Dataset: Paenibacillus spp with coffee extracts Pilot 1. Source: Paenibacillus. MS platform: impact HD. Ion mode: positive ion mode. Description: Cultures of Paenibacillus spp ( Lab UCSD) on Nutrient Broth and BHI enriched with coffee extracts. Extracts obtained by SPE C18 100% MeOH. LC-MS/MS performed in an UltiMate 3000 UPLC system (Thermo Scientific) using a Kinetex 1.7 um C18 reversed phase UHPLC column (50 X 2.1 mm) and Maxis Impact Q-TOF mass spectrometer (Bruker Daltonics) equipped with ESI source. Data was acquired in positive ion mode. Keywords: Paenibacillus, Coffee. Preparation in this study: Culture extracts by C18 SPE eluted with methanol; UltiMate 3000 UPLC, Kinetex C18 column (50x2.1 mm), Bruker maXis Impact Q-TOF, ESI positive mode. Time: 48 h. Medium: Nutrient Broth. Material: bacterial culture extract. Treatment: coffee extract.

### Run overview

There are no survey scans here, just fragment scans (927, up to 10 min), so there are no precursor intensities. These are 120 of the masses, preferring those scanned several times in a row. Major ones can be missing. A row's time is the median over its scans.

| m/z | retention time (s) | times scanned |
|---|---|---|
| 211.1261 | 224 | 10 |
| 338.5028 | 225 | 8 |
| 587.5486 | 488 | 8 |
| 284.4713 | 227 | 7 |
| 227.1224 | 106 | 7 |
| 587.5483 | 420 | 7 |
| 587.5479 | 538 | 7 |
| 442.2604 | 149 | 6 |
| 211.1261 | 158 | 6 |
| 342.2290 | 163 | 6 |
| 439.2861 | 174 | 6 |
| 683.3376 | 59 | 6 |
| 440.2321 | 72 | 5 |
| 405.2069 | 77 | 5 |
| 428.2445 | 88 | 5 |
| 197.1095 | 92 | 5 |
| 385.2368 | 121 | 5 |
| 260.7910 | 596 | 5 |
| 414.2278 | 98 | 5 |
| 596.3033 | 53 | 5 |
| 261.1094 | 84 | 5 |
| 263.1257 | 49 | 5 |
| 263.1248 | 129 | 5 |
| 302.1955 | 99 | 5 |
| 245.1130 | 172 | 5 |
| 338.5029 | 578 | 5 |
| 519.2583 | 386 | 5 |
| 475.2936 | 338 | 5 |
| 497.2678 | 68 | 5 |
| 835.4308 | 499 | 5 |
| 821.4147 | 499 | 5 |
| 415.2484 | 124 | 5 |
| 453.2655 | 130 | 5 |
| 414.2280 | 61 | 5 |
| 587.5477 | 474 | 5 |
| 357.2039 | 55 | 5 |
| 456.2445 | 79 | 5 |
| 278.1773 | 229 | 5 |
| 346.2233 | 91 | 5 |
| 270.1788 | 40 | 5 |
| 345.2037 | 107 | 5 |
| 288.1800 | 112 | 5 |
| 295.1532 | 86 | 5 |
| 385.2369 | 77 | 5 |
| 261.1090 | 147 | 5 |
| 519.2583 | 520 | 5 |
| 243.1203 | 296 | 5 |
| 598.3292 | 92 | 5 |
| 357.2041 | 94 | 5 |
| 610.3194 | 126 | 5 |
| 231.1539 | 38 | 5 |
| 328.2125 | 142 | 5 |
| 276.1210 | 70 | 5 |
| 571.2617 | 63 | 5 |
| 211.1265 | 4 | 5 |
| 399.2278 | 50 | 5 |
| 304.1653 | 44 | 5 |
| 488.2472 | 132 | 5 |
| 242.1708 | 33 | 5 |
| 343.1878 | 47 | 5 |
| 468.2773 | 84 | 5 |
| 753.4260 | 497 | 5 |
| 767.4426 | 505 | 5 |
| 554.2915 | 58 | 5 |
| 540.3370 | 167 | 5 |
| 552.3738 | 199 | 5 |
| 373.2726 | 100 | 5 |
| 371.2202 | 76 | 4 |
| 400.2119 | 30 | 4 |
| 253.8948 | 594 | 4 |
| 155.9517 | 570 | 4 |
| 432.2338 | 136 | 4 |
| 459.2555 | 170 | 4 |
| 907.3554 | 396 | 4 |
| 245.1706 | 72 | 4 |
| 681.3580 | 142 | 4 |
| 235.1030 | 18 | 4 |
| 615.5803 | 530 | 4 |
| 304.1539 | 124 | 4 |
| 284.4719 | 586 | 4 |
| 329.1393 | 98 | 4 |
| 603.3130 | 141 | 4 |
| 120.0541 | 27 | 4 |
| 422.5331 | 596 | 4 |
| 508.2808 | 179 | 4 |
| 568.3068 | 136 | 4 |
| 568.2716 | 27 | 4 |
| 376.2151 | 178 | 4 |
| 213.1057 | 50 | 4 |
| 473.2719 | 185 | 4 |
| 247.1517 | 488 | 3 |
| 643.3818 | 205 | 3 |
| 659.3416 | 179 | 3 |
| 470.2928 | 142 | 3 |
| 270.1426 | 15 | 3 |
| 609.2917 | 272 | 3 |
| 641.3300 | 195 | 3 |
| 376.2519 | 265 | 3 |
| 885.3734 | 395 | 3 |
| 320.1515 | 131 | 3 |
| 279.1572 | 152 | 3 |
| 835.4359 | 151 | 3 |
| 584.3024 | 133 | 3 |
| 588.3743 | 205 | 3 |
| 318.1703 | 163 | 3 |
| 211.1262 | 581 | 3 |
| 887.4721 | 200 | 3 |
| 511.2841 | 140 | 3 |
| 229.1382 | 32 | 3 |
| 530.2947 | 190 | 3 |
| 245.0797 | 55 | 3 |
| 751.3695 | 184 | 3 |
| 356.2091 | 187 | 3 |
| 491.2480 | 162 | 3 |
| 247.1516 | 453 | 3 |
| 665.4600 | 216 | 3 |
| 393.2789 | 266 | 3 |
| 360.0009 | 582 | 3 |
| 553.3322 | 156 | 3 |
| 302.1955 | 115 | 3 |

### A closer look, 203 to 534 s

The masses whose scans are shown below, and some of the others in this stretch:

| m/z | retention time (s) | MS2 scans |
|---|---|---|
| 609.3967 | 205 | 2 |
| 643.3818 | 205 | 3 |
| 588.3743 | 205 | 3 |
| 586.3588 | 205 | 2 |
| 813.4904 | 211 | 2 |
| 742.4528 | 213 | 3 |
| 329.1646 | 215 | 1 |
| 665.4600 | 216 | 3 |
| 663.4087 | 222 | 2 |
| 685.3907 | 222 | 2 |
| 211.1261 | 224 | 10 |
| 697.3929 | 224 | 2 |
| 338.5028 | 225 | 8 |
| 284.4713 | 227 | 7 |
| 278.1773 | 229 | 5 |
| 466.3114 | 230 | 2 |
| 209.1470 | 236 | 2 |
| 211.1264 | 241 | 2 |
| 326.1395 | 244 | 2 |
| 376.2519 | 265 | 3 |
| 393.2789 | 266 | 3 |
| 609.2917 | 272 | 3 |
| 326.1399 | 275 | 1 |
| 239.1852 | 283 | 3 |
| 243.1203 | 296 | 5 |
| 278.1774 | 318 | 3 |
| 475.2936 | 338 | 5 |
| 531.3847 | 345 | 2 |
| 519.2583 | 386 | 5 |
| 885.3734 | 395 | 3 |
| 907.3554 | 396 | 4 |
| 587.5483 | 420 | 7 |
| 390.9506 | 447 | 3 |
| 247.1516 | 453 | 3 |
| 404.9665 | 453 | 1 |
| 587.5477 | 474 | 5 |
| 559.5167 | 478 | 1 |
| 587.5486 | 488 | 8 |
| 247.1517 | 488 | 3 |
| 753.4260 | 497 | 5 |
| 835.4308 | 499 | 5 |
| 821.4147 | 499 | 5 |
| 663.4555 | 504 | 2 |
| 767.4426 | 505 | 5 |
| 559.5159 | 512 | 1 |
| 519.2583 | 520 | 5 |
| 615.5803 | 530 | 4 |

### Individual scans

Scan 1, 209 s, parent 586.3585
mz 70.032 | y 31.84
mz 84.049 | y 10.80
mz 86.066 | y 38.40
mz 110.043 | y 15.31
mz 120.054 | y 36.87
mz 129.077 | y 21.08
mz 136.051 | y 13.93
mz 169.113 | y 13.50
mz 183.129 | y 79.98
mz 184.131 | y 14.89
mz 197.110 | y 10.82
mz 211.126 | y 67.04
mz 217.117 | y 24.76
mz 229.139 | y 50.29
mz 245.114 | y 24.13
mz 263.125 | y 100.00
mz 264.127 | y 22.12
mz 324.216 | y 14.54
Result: No annotation.

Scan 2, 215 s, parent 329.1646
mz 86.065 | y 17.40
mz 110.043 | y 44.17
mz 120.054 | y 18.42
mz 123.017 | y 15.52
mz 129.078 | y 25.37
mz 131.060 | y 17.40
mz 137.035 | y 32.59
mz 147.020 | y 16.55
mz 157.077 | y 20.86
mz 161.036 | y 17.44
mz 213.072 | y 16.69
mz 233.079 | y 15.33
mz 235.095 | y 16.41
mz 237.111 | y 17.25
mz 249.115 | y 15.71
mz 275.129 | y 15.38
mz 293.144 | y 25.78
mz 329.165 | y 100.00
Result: Low-mass fragments fit 131.060 C8H7N2+.

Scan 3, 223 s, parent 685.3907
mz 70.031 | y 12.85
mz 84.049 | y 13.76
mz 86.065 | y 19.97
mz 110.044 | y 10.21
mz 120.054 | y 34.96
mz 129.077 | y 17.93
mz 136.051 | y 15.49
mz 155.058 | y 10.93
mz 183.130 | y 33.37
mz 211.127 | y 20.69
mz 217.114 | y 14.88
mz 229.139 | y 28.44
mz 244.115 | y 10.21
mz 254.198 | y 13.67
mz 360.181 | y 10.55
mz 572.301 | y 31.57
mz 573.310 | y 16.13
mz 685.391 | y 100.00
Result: No annotation.

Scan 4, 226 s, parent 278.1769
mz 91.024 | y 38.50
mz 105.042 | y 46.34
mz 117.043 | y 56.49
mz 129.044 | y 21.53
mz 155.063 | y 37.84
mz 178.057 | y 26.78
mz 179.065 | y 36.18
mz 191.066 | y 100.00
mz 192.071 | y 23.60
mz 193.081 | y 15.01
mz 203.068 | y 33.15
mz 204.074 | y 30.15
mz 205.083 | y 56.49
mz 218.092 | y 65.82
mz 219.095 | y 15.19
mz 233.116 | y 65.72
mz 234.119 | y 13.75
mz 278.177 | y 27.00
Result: No annotation.

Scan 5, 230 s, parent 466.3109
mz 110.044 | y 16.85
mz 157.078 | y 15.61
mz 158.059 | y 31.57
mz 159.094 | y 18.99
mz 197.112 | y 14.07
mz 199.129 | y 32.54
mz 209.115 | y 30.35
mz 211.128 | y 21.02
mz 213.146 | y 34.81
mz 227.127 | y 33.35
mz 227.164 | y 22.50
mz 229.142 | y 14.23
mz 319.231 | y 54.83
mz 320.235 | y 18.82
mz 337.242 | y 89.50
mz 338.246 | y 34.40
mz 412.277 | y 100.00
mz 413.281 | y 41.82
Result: Losses from the precursor: 3 H2O to 412.277.

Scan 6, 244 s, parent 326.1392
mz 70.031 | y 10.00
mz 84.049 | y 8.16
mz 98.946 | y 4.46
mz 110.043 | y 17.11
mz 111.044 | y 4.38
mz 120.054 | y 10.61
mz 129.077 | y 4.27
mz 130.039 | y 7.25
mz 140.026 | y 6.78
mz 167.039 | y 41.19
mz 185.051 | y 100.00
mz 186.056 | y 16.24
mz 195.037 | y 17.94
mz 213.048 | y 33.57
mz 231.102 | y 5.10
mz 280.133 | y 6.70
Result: Tentative composition C19H20NO4+. A better scan would help confirm this. Some main peaks are unassigned, so the spectrum may be mixed.

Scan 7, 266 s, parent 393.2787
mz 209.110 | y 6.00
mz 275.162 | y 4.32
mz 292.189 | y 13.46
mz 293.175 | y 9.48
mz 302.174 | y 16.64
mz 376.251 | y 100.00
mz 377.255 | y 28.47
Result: Ranked ion formulas (unconfirmed): C19H41N2O4S+ 0.39. Losses from the precursor: NH3 to 376.251.

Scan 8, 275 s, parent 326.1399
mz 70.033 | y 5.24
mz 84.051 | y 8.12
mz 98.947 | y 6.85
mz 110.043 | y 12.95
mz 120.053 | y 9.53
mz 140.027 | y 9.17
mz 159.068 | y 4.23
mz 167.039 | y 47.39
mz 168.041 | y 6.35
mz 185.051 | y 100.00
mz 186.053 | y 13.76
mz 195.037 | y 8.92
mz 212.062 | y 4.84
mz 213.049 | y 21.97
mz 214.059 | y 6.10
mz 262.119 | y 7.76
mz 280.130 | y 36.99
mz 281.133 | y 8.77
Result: Tentative composition C19H20NO4+. Some main peaks are unassigned, so the spectrum may be mixed.

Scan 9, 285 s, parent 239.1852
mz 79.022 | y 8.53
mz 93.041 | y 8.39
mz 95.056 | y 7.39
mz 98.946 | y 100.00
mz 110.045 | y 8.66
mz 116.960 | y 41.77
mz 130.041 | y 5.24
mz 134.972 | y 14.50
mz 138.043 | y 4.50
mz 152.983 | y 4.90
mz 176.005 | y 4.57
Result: Likely inorganic or metal-containing ion.

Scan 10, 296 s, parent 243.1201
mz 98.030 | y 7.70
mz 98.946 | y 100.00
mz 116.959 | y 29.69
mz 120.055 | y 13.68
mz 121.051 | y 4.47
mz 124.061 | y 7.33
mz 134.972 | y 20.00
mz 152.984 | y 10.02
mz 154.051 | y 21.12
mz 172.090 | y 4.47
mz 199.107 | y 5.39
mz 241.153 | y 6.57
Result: Not annotated.

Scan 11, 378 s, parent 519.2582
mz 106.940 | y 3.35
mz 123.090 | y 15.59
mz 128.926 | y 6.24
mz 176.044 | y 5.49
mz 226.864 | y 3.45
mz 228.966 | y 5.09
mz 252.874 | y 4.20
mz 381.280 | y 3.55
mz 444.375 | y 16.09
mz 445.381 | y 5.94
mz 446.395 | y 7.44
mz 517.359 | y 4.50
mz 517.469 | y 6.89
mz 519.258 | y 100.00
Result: Tentative composition C27H34F3N4O3+. A better scan would help confirm this.

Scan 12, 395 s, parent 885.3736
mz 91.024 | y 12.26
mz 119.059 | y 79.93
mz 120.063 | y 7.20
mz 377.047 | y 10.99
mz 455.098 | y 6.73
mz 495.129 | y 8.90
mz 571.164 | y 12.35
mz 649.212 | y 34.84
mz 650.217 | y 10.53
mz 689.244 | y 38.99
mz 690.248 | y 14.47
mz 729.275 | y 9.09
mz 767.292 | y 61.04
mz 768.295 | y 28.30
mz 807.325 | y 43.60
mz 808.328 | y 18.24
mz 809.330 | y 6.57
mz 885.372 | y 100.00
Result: Tentative composition C42H61O20+. This ion alone may not settle the call.

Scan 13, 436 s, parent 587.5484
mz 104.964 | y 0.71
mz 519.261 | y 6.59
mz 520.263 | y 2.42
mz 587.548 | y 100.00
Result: Likely inorganic or metal-containing ion. A better scan would help confirm this.

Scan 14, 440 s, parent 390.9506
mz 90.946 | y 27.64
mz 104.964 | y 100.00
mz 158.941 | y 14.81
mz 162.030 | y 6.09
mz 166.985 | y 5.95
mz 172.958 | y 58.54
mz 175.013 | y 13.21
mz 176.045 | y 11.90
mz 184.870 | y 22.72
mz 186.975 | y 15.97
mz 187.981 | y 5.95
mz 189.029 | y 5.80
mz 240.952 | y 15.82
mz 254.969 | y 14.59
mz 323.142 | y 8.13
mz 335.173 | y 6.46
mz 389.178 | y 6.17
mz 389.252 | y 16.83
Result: Likely inorganic or metal-containing ion.

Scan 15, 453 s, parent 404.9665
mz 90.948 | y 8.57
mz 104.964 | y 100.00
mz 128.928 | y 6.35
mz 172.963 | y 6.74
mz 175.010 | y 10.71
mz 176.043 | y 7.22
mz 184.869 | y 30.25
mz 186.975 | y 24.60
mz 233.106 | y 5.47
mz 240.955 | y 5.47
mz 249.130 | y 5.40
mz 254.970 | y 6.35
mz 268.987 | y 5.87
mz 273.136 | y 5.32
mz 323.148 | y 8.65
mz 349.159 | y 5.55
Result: Likely inorganic or metal-containing ion.

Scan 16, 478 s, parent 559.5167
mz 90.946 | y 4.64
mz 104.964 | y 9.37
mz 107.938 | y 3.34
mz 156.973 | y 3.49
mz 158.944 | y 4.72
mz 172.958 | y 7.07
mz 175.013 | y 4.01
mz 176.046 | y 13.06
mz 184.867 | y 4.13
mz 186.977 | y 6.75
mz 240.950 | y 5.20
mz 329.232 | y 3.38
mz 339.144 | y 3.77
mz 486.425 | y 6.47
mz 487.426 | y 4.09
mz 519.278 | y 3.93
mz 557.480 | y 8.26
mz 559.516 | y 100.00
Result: Likely inorganic or metal-containing ion. A better scan would help confirm this.

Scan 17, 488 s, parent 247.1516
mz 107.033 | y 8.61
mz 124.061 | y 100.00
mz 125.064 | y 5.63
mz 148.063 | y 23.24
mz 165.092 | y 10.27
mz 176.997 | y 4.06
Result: Low-mass fragments fit 107.033 C3H7O4+.

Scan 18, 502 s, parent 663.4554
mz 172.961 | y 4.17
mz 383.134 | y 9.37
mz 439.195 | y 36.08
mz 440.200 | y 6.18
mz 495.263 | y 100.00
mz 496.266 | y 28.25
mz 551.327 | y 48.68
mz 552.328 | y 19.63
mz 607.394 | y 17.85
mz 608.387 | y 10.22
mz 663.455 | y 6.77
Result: Tentative composition C42H64O4P+. This spectrum alone may not be enough to confirm it.

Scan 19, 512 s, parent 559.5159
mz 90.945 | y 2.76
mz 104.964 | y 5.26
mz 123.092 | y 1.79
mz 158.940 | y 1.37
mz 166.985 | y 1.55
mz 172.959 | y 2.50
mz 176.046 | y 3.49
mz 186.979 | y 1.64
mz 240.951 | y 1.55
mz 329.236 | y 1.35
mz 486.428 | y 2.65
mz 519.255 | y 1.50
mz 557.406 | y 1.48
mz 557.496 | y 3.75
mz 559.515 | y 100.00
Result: Likely inorganic or metal-containing ion. A better scan would help confirm this.

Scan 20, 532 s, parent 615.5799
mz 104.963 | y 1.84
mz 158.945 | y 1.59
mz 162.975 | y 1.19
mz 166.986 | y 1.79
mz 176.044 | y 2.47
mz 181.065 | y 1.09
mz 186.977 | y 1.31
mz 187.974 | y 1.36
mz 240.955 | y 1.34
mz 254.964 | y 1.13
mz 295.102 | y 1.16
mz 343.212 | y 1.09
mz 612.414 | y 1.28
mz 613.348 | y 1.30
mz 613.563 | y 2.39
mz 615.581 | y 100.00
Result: Likely inorganic or metal-containing ion.

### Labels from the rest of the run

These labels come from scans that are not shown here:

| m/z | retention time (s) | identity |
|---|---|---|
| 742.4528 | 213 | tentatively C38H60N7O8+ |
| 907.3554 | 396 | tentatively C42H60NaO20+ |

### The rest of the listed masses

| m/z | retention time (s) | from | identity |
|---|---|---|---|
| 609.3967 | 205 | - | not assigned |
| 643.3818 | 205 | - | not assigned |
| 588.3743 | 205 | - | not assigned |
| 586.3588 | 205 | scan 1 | not assigned |
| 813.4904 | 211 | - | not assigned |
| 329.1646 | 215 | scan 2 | not assigned |
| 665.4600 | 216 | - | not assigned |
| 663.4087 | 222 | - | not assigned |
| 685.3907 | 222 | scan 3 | not assigned |
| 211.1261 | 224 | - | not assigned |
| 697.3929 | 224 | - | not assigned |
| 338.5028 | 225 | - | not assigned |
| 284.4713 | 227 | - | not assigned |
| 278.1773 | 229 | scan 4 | not assigned |
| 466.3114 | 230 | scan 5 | not assigned |
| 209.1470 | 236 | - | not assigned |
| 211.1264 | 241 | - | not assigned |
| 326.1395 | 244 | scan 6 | tentatively C19H20NO4+ (the spectrum may be mixed) |
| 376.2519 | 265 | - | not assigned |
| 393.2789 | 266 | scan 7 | not assigned |
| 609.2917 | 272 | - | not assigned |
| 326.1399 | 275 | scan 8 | tentatively C19H20NO4+ (the spectrum may be mixed) |
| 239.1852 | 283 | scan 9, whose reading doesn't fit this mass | not assigned |
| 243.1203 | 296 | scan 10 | not assigned |
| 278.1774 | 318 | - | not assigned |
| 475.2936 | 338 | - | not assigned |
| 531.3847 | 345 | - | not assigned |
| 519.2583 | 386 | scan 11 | tentatively C27H34F3N4O3+ |
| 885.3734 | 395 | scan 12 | tentatively C42H61O20+ |
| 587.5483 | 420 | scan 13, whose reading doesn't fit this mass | not assigned |
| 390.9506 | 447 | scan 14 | probably an inorganic or metal-containing ion |
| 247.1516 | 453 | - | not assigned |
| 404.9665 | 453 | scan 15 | probably an inorganic or metal-containing ion |
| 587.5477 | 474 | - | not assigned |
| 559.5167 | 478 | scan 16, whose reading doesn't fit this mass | not assigned |
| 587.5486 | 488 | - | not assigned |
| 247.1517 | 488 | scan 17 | not assigned |
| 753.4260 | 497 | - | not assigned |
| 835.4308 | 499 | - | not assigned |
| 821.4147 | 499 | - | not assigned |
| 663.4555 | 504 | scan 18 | tentatively C42H64O4P+ |
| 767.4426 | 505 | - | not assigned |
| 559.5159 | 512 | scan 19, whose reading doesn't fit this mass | not assigned |
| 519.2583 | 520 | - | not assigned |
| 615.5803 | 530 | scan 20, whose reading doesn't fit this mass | not assigned |